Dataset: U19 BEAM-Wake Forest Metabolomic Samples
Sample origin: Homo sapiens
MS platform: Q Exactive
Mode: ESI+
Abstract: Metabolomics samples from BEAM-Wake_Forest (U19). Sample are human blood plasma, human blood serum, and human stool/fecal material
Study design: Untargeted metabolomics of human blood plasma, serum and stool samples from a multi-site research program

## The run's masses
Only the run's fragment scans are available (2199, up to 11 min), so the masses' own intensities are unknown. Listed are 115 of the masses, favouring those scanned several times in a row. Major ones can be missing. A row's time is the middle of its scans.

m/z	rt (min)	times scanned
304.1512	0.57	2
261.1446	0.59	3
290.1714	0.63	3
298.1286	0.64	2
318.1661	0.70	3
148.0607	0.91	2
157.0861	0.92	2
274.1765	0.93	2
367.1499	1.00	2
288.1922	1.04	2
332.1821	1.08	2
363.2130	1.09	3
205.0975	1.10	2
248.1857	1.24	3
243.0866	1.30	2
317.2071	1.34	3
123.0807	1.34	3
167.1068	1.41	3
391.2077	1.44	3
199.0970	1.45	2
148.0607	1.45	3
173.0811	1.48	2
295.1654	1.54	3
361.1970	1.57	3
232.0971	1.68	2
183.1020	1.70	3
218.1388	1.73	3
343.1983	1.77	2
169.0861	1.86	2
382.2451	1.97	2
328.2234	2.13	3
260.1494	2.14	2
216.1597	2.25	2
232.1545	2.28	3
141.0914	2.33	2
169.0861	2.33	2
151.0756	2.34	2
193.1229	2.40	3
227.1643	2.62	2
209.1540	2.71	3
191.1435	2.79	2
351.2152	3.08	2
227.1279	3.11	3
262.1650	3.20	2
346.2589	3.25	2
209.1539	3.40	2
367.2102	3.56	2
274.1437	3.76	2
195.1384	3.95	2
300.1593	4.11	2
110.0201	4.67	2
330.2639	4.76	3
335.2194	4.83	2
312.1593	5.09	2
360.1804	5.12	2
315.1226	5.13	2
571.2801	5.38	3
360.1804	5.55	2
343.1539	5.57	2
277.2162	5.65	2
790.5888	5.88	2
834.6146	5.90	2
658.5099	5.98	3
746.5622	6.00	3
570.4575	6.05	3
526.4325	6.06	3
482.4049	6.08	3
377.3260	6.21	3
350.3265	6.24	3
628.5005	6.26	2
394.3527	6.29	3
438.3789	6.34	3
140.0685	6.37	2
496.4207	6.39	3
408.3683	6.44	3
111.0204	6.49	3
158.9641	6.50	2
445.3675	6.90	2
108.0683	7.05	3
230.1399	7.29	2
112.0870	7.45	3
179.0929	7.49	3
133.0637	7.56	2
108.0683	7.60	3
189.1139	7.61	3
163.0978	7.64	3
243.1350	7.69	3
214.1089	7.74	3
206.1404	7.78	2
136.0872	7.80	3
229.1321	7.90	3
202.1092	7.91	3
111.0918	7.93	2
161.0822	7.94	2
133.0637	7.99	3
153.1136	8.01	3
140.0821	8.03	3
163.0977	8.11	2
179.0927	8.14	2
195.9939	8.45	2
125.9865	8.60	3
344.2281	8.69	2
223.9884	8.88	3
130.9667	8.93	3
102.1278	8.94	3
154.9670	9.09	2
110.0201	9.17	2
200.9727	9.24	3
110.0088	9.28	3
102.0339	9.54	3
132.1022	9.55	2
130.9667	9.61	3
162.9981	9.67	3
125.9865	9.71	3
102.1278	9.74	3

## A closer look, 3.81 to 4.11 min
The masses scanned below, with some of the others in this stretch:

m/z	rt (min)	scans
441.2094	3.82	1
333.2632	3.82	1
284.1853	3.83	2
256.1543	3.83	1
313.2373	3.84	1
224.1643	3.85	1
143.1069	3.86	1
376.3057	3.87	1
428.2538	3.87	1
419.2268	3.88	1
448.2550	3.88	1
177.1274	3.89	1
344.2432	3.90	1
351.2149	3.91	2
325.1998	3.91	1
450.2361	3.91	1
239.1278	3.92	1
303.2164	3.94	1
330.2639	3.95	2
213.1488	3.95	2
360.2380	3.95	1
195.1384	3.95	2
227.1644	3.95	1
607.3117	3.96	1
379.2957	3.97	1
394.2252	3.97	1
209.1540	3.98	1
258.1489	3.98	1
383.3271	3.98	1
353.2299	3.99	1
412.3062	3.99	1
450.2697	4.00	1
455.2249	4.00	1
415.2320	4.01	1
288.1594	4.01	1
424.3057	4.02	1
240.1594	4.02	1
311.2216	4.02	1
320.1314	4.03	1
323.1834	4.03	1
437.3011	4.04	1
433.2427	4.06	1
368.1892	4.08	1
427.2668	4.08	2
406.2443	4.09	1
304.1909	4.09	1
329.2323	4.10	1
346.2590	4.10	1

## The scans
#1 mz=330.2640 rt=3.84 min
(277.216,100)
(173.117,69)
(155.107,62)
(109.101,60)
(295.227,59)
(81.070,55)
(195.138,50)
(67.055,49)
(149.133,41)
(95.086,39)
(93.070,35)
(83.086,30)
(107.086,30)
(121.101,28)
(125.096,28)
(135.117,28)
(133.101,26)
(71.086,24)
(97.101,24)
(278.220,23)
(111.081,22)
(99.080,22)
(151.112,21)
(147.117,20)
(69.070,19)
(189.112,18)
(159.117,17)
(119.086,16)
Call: C18H36NO4+; most likely C18H32O4 as [M+NH4]+. No structure assigned.
Peak assignments:
67.055 C5H7+
69.070 C5H9+
71.086 C5H11+
81.070 C6H9+
83.086 C6H11+
93.070 C7H9+
95.086 C7H11+
97.101 C7H13+
99.080 C6H11O+
107.086 C8H11+
109.101 C8H13+
111.081 C7H11O+
119.086 C9H11+
121.101 C9H13+
125.096 C8H13O+
133.101 C10H13+
135.117 C10H15+
147.117 C11H15+
149.133 C11H17+
151.112 C10H15O+
155.107 C9H15O2+ (C9H21NO2 lost)
159.117 C12H15+
173.117 C9H17O3+ (C9H19NO lost)
189.112 C9H17O4+ (C9H19N lost)
277.216 C18H29O2+ (2 H2O + NH3 lost)
295.227 C18H31O3+ (H2O + NH3 lost)

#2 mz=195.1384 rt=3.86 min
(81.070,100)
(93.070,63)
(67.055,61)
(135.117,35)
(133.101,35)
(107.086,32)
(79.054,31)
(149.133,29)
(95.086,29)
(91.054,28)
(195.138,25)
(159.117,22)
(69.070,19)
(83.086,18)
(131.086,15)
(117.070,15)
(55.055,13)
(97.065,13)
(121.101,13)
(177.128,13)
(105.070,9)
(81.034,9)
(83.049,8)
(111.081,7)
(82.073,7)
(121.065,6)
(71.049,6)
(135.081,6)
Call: The ion is C12H19O2+.
Peak assignments:
55.055 C4H7+ (C8H12O2 lost)
67.055 C5H7+ (C7H12O2 lost)
69.070 C5H9+ (C7H10O2 lost)
71.049 C4H7O+ (C8H12O lost)
79.054 C6H7+ (C6H12O2 lost)
81.034 C5H5O+ (C7H14O lost)
81.070 C6H9+ (C6H10O2 lost)
83.049 C5H7O+ (C7H12O lost)
83.086 C6H11+ (C6H8O2 lost)
91.054 C7H7+ (C5H12O2 lost)
93.070 C7H9+ (C5H10O2 lost)
95.086 C7H11+ (C5H8O2 lost)
97.065 C6H9O+ (C6H10O lost)
105.070 C8H9+ (C4H10O2 lost)
107.086 C8H11+ (C4H8O2 lost)
111.081 C7H11O+ (C5H8O lost)
117.070 C9H9+
121.065 C8H9O+ (C4H10O lost)
121.101 C9H13+ (C3H6O2 lost)
131.086 C10H11+
133.101 C10H13+ (C2H6O2 lost)
135.081 C9H11O+ (C3H8O lost)
135.117 C10H15+ (C2H4O2 lost)
149.133 C11H17+ (CH2O2 lost)
159.117 C12H15+ (2 H2O lost)
177.128 C12H17O+ (H2O lost)
195.138 C12H19O2+ precursor

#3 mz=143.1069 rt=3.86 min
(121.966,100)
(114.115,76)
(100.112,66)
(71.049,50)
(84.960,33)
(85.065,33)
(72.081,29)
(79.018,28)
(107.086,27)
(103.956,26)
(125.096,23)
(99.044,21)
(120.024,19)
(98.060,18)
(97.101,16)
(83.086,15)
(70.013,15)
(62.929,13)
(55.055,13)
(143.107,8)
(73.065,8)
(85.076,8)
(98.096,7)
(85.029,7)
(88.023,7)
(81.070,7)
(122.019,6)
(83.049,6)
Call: Tentative composition C8H15O2+. Some main peaks are unassigned, so the spectrum may be mixed.

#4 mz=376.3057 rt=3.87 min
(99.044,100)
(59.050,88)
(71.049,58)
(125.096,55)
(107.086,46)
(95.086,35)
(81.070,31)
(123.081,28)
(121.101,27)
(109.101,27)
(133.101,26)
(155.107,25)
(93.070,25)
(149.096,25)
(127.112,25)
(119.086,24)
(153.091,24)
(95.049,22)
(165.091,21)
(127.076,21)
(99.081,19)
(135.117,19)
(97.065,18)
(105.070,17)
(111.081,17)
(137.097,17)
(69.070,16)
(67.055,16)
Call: C20H42NO5+; most likely C20H38O5 as [M+NH4]+. No structure assigned.
Peak assignments:
59.050 C3H7O+
67.055 C5H7+
69.070 C5H9+
71.049 C4H7O+
81.070 C6H9+
93.070 C7H9+
95.049 C6H7O+
95.086 C7H11+
97.065 C6H9O+
99.044 C5H7O2+
99.081 C6H11O+
105.070 C8H9+
107.086 C8H11+
109.101 C8H13+
111.081 C7H11O+
119.086 C9H11+
121.101 C9H13+
123.081 C8H11O+
125.096 C8H13O+
127.076 C7H11O2+
127.112 C8H15O+
133.101 C10H13+
135.117 C10H15+
137.097 C9H13O+
149.096 C10H13O+
153.091 C9H13O2+
155.107 C9H15O2+
165.091 C10H13O2+

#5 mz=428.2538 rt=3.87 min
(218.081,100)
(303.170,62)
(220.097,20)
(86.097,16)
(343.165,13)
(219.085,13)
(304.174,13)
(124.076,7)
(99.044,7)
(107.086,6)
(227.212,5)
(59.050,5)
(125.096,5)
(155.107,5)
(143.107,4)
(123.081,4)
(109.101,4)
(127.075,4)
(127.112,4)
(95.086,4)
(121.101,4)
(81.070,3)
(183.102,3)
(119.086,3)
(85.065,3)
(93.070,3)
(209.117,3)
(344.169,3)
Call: Tentative composition C24H34N3O4+.
Chance of each structure for C24H33N3O4 [M+H]+:
32% COc1cc2cc(CN(C(=O)NC3CCCCC3)C3CCCC3)c(=O)[nH]c2cc1OC
68% other
Peak assignments:
59.050 C3H7O+
86.097 C5H12N+
99.044 C5H7O2+
107.086 C8H11+
109.101 C8H13+
123.081 C8H11O+
124.076 C7H10NO+
125.096 C8H13O+
127.075 C7H11O2+
143.107 C8H15O2+
155.107 C9H15O2+
218.081 C12H12NO3+
220.097 C12H14NO3+
227.212 C13H27N2O+
303.170 C17H23N2O3+ (C7H11NO lost)
343.165 C19H23N2O4+ (C5H11N lost)

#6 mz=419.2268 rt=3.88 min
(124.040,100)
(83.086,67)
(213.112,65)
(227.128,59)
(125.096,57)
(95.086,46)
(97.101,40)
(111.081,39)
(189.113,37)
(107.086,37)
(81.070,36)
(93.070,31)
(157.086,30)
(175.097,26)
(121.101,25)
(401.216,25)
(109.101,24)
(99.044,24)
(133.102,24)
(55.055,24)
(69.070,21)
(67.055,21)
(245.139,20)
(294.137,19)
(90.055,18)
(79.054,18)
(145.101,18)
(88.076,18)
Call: Neutral losses: H2O to 401.216. By mass alone: 157.086 C8H13O3+, 145.101 C11H13+, 133.102 C10H13+, 125.096 C8H13O+, 124.040 C6H6NO2+, 121.101 C9H13+, 111.081 C7H11O+, 109.101 C8H13+, 107.086 C8H11+, 99.044 C5H7O2+, 97.101 C7H13+, 95.086 C7H11+, 93.070 C7H9+, 90.055 C3H8NO2+, 88.076 C4H10NO+, 83.086 C6H11+, 81.070 C6H9+, 79.054 C6H7+, 69.070 C5H9+, 67.055 C5H7+, 55.055 C4H7+. No confident formula. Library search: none.

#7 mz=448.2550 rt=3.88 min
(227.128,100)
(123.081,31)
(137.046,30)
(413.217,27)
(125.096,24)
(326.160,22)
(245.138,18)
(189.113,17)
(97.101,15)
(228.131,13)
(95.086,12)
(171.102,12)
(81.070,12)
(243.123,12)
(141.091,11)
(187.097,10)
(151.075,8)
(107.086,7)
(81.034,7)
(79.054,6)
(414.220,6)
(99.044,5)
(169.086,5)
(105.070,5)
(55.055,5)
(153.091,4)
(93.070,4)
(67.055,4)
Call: Tentative composition C21H38NO9+.
Peak assignments:
55.055 C4H7+
67.055 C5H7+
79.054 C6H7+
81.034 C5H5O+
81.070 C6H9+
93.070 C7H9+
95.086 C7H11+
97.101 C7H13+
99.044 C5H7O2+
105.070 C8H9+
107.086 C8H11+
123.081 C8H11O+
125.096 C8H13O+
141.091 C8H13O2+
151.075 C9H11O2+
153.091 C9H13O2+
169.086 C9H13O3+
171.102 C9H15O3+
187.097 C9H15O4+
189.113 C9H17O4+
227.128 C12H19O4+
243.123 C12H19O5+
245.138 C12H21O5+
413.217 C21H33O8+ (H2O + NH3 lost)

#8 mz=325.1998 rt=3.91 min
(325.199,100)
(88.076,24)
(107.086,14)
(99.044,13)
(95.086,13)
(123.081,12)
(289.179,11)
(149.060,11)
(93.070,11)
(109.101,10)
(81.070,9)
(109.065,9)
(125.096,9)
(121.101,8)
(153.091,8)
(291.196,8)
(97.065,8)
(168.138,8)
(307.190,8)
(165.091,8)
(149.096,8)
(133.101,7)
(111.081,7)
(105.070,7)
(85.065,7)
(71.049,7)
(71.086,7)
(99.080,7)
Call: Neutral losses: H2O to 307.190, 2 H2O to 289.179. By mass alone: 168.138 C10H18NO+, 149.096 C10H13O+, 133.101 C10H13+, 125.096 C8H13O+, 123.081 C8H11O+, 121.101 C9H13+, 111.081 C7H11O+, 109.101 C8H13+, 109.065 C7H9O+, 107.086 C8H11+, 105.070 C8H9+, 99.080 C6H11O+, 99.044 C5H7O2+, 97.065 C6H9O+, 95.086 C7H11+, 93.070 C7H9+, 88.076 C4H10NO+, 85.065 C5H9O+, 81.070 C6H9+, 71.086 C5H11+, 71.049 C4H7O+. No confident formula. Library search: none.

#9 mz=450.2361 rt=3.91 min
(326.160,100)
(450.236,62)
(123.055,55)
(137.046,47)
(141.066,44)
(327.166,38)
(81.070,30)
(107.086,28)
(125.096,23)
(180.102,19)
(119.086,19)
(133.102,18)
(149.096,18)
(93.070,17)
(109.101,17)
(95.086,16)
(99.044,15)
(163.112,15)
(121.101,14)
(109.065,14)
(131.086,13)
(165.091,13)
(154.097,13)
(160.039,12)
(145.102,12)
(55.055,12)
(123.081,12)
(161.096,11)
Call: By mass alone: 163.112 C11H15O+, 161.096 C11H13O+, 154.097 C7H12N3O+, 149.096 C10H13O+, 145.102 C11H13+, 141.066 C6H9N2O2+, 137.046 C5H5N4O+, 133.102 C10H13+, 131.086 C10H11+, 125.096 C8H13O+, 123.081 C8H11O+, 123.055 C6H7N2O+, 121.101 C9H13+, 119.086 C9H11+, 109.101 C8H13+, 109.065 C7H9O+, 107.086 C8H11+, 99.044 C5H7O2+, 95.086 C7H11+, 93.070 C7H9+, 81.070 C6H9+, 55.055 C4H7+. No confident formula. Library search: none.

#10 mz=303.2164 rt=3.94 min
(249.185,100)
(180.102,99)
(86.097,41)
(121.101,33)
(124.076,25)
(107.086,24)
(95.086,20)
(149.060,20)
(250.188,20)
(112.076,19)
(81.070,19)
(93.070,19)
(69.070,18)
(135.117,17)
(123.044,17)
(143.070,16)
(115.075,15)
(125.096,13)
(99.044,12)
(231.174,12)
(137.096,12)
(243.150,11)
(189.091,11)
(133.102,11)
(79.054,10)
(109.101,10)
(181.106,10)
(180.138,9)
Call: Neutral losses: 3 H2O to 249.185. By mass alone: 143.070 C7H11O3+, 135.117 C10H15+, 133.102 C10H13+, 125.096 C8H13O+, 124.076 C7H10NO+, 115.075 C6H11O2+, 112.076 C6H10NO+, 109.101 C8H13+, 99.044 C5H7O2+, 95.086 C7H11+, 93.070 C7H9+, 86.097 C5H12N+, 81.070 C6H9+, 79.054 C6H7+, 69.070 C5H9+. No confident formula. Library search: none.

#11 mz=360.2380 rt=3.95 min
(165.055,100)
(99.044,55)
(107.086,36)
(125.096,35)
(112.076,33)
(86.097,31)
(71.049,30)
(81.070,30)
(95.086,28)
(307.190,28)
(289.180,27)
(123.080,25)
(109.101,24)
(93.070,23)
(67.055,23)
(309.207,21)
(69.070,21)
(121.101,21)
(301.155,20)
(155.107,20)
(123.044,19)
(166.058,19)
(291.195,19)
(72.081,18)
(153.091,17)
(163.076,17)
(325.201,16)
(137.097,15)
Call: The ion is C18H34NO6+.
Peak assignments:
67.055 C5H7+
69.070 C5H9+
71.049 C4H7O+
81.070 C6H9+
93.070 C7H9+
95.086 C7H11+
99.044 C5H7O2+
107.086 C8H11+
109.101 C8H13+
121.101 C9H13+
123.044 C7H7O2+
123.080 C8H11O+
125.096 C8H13O+
137.097 C9H13O+
153.091 C9H13O2+
155.107 C9H15O2+
163.076 C10H11O2+
165.055 C9H9O3+
289.180 C18H25O3+
307.190 C18H27O4+ (2 H2O + NH3 lost)
325.201 C18H29O5+ (H2O + NH3 lost)

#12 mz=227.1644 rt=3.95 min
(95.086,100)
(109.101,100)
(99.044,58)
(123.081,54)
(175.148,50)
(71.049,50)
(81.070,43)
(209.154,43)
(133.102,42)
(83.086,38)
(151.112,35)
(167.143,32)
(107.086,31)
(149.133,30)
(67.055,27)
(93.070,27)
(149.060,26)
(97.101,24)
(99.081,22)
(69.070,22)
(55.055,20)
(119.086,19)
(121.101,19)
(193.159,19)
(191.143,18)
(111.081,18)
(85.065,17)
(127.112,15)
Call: The ion is C13H23O3+.
Peak assignments:
55.055 C4H7+ (C9H16O3 lost)
67.055 C5H7+ (C8H16O3 lost)
69.070 C5H9+ (C8H14O3 lost)
71.049 C4H7O+ (C9H16O2 lost)
81.070 C6H9+ (C7H14O3 lost)
83.086 C6H11+ (C7H12O3 lost)
85.065 C5H9O+ (C8H14O2 lost)
93.070 C7H9+ (C6H14O3 lost)
95.086 C7H11+ (C6H12O3 lost)
97.101 C7H13+ (C6H10O3 lost)
99.044 C5H7O2+ (C8H16O lost)
99.081 C6H11O+ (C7H12O2 lost)
107.086 C8H11+ (C5H12O3 lost)
109.101 C8H13+ (C5H10O3 lost)
111.081 C7H11O+ (C6H12O2 lost)
119.086 C9H11+
121.101 C9H13+ (C4H10O3 lost)
123.081 C8H11O+ (C5H12O2 lost)
127.112 C8H15O+ (C5H8O2 lost)
133.102 C10H13+
149.133 C11H17+ (C2H6O3 lost)
151.112 C10H15O+ (C3H8O2 lost)
167.143 C11H19O+ (C2H4O2 lost)
191.143 C13H19O+ (2 H2O lost)
209.154 C13H21O2+ (H2O lost)

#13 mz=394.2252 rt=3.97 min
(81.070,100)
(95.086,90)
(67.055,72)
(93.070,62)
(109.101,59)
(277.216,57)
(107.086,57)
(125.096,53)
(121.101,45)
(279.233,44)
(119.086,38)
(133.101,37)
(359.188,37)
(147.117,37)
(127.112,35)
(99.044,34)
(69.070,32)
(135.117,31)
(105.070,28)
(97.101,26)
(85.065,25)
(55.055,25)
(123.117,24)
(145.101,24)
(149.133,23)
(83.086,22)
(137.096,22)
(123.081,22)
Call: C18H36NO6S+; most likely C18H32O6S as [M+NH4]+. No structure assigned.
Peak assignments:
55.055 C4H7+
67.055 C5H7+
69.070 C5H9+
81.070 C6H9+
83.086 C6H11+
85.065 C5H9O+
93.070 C7H9+
95.086 C7H11+
97.101 C7H13+
99.044 C5H7O2+
105.070 C8H9+
107.086 C8H11+
109.101 C8H13+
119.086 C9H11+
121.101 C9H13+
123.081 C8H11O+
123.117 C9H15+
125.096 C8H13O+
127.112 C8H15O+
133.101 C10H13+
135.117 C10H15+
137.096 C9H13O+
145.101 C11H13+
147.117 C11H15+
149.133 C11H17+
359.188 C18H31O5S+ (H2O + NH3 lost)

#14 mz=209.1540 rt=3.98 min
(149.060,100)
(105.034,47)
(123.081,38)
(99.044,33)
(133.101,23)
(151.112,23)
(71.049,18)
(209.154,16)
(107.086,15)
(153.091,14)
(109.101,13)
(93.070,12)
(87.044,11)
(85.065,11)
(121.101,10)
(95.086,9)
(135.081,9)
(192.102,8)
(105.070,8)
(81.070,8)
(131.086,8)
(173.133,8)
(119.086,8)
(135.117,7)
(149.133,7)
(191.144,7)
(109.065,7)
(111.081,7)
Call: C13H21O2+; most likely C13H20O2 as [M+H]+. No structure assigned.
Chance of each structure for C13H20O2 [M+H]+:
12% CC(=O)C=CC12OC1(C)CCCC2(C)C
6% CC1=CC(=O)CC(C)(C)C1C=CC(C)O
82% other
Peak assignments:
71.049 C4H7O+ (C9H14O lost)
81.070 C6H9+ (C7H12O2 lost)
85.065 C5H9O+ (C8H12O lost)
87.044 C4H7O2+ (C9H14 lost)
93.070 C7H9+ (C6H12O2 lost)
95.086 C7H11+ (C6H10O2 lost)
99.044 C5H7O2+ (C8H14 lost)
105.034 C7H5O+
105.070 C8H9+ (C5H12O2 lost)
107.086 C8H11+ (C5H10O2 lost)
109.065 C7H9O+ (C6H12O lost)
109.101 C8H13+ (C5H8O2 lost)
111.081 C7H11O+ (C6H10O lost)
119.086 C9H11+ (C4H10O2 lost)
121.101 C9H13+ (C4H8O2 lost)
123.081 C8H11O+ (C5H10O lost)
131.086 C10H11+
133.101 C10H13+ (C3H8O2 lost)
135.081 C9H11O+ (C4H10O lost)
135.117 C10H15+ (C3H6O2 lost)
149.133 C11H17+ (C2H4O2 lost)
151.112 C10H15O+ (C3H6O lost)
153.091 C9H13O2+ (C4H8 lost)
173.133 C13H17+ (2 H2O lost)
191.144 C13H19O+ (H2O lost)
209.154 C13H21O2+ precursor

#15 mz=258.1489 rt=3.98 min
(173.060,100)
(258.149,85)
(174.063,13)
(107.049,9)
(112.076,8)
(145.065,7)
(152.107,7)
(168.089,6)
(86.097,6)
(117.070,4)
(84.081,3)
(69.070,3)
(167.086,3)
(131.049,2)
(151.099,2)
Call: The ion is C16H20NO2+.
Peak assignments:
86.097 C5H12N+ (C11H8O2 lost)
107.049 C7H7O+ (C9H13NO lost)
112.076 C6H10NO+ (C10H10O lost)
145.065 C10H9O+ (C6H11NO lost)
152.107 C9H14NO+ (C7H6O lost)
173.060 C11H9O2+ (C5H11N lost)
258.149 C16H20NO2+ precursor

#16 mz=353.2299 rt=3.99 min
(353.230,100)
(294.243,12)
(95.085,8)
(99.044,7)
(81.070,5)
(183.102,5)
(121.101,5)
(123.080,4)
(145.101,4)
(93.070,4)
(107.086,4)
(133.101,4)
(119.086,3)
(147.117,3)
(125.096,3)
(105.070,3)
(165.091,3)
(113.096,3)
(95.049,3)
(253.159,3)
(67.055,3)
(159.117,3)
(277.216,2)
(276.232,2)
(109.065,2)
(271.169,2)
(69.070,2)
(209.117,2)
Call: C18H34NaO5+; most likely C18H34O5 as [M+Na]+. No structure assigned. This scan alone may not settle the call.
Peak assignments:
67.055 C5H7+
69.070 C5H9+
81.070 C6H9+
93.070 C7H9+
95.049 C6H7O+
95.085 C7H11+
99.044 C5H7O2+
105.070 C8H9+
107.086 C8H11+
109.065 C7H9O+
113.096 C7H13O+
119.086 C9H11+
121.101 C9H13+
123.080 C8H11O+
125.096 C8H13O+
133.101 C10H13+
145.101 C11H13+
147.117 C11H15+
159.117 C12H15+
165.091 C10H13O2+
183.102 C10H15O3+
277.216 C18H29O2+
353.230 C18H34NaO5+ precursor

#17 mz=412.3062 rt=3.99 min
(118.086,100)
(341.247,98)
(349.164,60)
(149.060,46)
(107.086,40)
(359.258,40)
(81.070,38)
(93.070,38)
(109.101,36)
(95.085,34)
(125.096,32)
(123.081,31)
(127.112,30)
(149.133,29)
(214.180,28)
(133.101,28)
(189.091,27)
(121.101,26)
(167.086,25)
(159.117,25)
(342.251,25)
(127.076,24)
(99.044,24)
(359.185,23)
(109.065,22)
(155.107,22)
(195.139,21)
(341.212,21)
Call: The ion is C23H42NO5+. This scan alone may not settle the call.
Peak assignments:
81.070 C6H9+
93.070 C7H9+
95.085 C7H11+
99.044 C5H7O2+
107.086 C8H11+
109.065 C7H9O+
109.101 C8H13+
118.086 C5H12NO2+
121.101 C9H13+
123.081 C8H11O+
125.096 C8H13O+
127.076 C7H11O2+
127.112 C8H15O+
133.101 C10H13+
149.060 C9H9O2+
149.133 C11H17+
155.107 C9H15O2+
159.117 C12H15+
167.086 C13H11+
189.091 C12H13O2+
195.139 C12H19O2+
214.180 C12H24NO2+ (C11H18O3 lost)
341.247 C23H33O2+
359.258 C23H35O3+ (2 H2O + NH3 lost)

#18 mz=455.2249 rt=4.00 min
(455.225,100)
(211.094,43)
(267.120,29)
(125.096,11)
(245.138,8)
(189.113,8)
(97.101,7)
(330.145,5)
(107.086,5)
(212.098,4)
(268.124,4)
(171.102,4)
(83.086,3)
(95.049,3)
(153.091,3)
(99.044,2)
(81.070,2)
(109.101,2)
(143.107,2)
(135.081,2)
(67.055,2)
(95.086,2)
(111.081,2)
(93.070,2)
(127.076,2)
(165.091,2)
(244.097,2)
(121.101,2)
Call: Tentative composition C21H36NaO9+.
Peak assignments:
67.055 C5H7+
81.070 C6H9+
83.086 C6H11+
93.070 C7H9+
95.049 C6H7O+
95.086 C7H11+
97.101 C7H13+
99.044 C5H7O2+
107.086 C8H11+
109.101 C8H13+
111.081 C7H11O+
125.096 C8H13O+
127.076 C7H11O2+
135.081 C9H11O+
143.107 C8H15O2+
153.091 C9H13O2+
165.091 C10H13O2+
171.102 C9H15O3+
189.113 C9H17O4+
211.094 C9H16NaO4+
245.138 C12H21O5+
267.120 C12H20NaO5+ (C9H16O4 lost)
455.225 C21H36NaO9+ precursor

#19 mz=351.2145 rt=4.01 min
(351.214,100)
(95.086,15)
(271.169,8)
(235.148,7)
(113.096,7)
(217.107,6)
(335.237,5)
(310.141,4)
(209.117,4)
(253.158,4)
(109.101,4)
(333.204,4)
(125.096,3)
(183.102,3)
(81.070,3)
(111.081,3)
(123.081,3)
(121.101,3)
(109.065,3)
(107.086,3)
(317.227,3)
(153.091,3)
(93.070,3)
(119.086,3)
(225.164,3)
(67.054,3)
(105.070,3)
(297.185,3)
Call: A weak lead: FA 18:2;O3, C18H32O5, [M+Na]+. Another ion of the same compound would help confirm this.
Peak assignments:
67.054 C5H7+
81.070 C6H9+
93.070 C7H9+
95.086 C7H11+
105.070 C8H9+
107.086 C8H11+
109.065 C7H9O+
109.101 C8H13+
111.081 C7H11O+
113.096 C7H13O+
119.086 C9H11+
121.101 C9H13+
123.081 C8H11O+
125.096 C8H13O+
153.091 C9H13O2+ (C9H19NaO3 lost)
183.102 C10H15O3+ (C8H17NaO2 lost)
209.117 C12H17O3+
217.107 C10H17O5+ (C8H15Na lost)
225.164 C17H21+
333.204 C18H30NaO4+ (H2O lost)
351.214 C18H32NaO5+ precursor

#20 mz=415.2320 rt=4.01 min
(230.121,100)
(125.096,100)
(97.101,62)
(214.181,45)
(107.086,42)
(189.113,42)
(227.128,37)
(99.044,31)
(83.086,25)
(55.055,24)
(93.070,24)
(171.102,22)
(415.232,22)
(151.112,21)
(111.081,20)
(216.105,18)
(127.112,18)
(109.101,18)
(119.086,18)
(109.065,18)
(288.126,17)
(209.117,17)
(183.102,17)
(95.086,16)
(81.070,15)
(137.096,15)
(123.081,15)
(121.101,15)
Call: Tentative composition C21H35O8+. This scan alone may not settle the call.
Peak assignments:
55.055 C4H7+
81.070 C6H9+
83.086 C6H11+
93.070 C7H9+
95.086 C7H11+
97.101 C7H13+
99.044 C5H7O2+
107.086 C8H11+
109.065 C7H9O+
109.101 C8H13+
111.081 C7H11O+
119.086 C9H11+
121.101 C9H13+
123.081 C8H11O+
125.096 C8H13O+
127.112 C8H15O+
137.096 C9H13O+
151.112 C10H15O+
171.102 C9H15O3+
183.102 C10H15O3+
189.113 C9H17O4+
209.117 C12H17O3+
227.128 C12H19O4+ (C9H16O4 lost)
415.232 C21H35O8+ precursor

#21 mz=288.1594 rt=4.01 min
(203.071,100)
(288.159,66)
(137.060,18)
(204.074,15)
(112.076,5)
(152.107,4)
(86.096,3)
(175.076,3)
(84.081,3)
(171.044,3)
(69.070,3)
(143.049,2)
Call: The ion is C17H22NO3+.
Peak assignments:
112.076 C6H10NO+ (C11H12O2 lost)
137.060 C8H9O2+ (C9H13NO lost)
203.071 C12H11O3+ (C5H11N lost)
288.159 C17H22NO3+ precursor

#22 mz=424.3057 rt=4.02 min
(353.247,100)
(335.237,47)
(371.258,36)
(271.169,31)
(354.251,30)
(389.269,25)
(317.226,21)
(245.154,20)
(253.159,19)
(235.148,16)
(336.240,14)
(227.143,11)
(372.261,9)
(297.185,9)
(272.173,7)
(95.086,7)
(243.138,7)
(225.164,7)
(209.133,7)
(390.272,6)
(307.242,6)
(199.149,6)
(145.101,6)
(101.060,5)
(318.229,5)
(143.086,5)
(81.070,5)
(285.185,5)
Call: [M+NH4]+ of C24H38O5; best candidate, uncertain: 7-Ketodeoxycholic acid, CC(CCC(=O)O)C1CCC2C3C(=O)CC4CC(O)CCC4(C)C3CC(O)C12C.
Chance of each structure for C24H38O5 [M+NH4]+:
67% 7-Ketodeoxycholic acid, CC(CCC(=O)O)C1CCC2C3C(=O)CC4CC(O)CCC4(C)C3CC(O)C12C
33% other
Peak assignments:
81.070 C6H9+
95.086 C7H11+
101.060 C5H9O2+
143.086 C11H11+
145.101 C11H13+
199.149 C15H19+
209.133 C16H17+
225.164 C17H21+
227.143 C16H19O+
307.242 C23H31+
335.237 C24H31O+
353.247 C24H33O2+
371.258 C24H35O3+ (2 H2O + NH3 lost)
389.269 C24H37O4+ (H2O + NH3 lost)

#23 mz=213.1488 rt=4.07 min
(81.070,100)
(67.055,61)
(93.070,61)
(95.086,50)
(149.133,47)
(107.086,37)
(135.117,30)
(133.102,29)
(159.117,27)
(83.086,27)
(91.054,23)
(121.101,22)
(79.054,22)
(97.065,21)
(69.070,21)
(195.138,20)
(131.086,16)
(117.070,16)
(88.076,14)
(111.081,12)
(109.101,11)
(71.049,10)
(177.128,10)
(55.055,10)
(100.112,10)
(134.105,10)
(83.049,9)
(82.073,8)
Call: The ion is C12H21O3+.
Peak assignments:
55.055 C4H7+ (C8H14O3 lost)
67.055 C5H7+ (C7H14O3 lost)
69.070 C5H9+ (C7H12O3 lost)
71.049 C4H7O+ (C8H14O2 lost)
79.054 C6H7+ (C6H14O3 lost)
81.070 C6H9+ (C6H12O3 lost)
83.049 C5H7O+ (C7H14O2 lost)
83.086 C6H11+ (C6H10O3 lost)
91.054 C7H7+
93.070 C7H9+ (C5H12O3 lost)
95.086 C7H11+ (C5H10O3 lost)
97.065 C6H9O+ (C6H12O2 lost)
107.086 C8H11+ (C4H10O3 lost)
109.101 C8H13+ (C4H8O3 lost)
111.081 C7H11O+ (C5H10O2 lost)
117.070 C9H9+
121.101 C9H13+ (C3H8O3 lost)
131.086 C10H11+
133.102 C10H13+
135.117 C10H15+ (C2H6O3 lost)
149.133 C11H17+ (CH2O2 + H2O lost)
159.117 C12H15+ (3 H2O lost)
177.128 C12H17O+ (2 H2O lost)
195.138 C12H19O2+ (H2O lost)

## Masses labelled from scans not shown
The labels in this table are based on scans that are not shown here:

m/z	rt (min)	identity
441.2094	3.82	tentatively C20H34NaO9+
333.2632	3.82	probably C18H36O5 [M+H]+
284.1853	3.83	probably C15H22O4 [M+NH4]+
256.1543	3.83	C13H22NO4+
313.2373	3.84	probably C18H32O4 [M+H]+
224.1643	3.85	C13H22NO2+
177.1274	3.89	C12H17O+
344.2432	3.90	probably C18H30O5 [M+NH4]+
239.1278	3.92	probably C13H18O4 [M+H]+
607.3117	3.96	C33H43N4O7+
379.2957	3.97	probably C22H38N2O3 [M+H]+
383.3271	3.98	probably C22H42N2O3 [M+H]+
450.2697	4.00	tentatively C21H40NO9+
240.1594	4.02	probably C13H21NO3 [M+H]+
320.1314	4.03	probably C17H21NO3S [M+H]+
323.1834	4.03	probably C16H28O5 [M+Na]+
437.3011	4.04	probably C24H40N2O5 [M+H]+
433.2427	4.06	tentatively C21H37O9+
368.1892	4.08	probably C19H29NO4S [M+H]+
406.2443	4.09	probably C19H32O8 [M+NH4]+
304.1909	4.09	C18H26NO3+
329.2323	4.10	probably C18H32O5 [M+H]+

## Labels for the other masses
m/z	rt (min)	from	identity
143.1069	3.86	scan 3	tentatively C8H15O2+ (the spectrum may be mixed)
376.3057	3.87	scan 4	probably C20H38O5 [M+NH4]+
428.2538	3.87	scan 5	tentatively C24H34N3O4+
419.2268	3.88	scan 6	unknown
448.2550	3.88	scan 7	tentatively C21H38NO9+
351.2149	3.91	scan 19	tentatively FA 18:2;O3, C18H32O5 [M+Na]+
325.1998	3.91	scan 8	unknown
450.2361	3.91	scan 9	unknown
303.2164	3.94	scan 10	unknown
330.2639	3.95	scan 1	probably C18H32O4 [M+NH4]+
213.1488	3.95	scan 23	C12H21O3+
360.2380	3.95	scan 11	C18H34NO6+
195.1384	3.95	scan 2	C12H19O2+
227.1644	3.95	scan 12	C13H23O3+
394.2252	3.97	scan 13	probably C18H32O6S [M+NH4]+
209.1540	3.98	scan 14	probably C13H20O2 [M+H]+
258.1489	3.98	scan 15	C16H20NO2+
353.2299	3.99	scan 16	probably C18H34O5 [M+Na]+
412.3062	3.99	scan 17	probably C23H42NO5+
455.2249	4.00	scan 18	tentatively C21H36NaO9+
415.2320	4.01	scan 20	tentatively C21H35O8+
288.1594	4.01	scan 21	C17H22NO3+
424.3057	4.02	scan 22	tentatively 7-Ketodeoxycholic acid, C24H38O5 [M+NH4]+
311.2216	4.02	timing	probably [M+H-H2O]+ of the molecule that gives 329.2323 (C18H32O5)
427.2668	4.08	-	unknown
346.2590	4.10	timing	probably [M+NH4]+ of the molecule that gives 329.2323 (C18H32O5)

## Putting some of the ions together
- At 4.10 min, 3 masses probably come from one molecule, C18H32O5: 329.2323 [M+H]+, 346.2590 [M+NH4]+ and 311.2216 [M+H-H2O]+.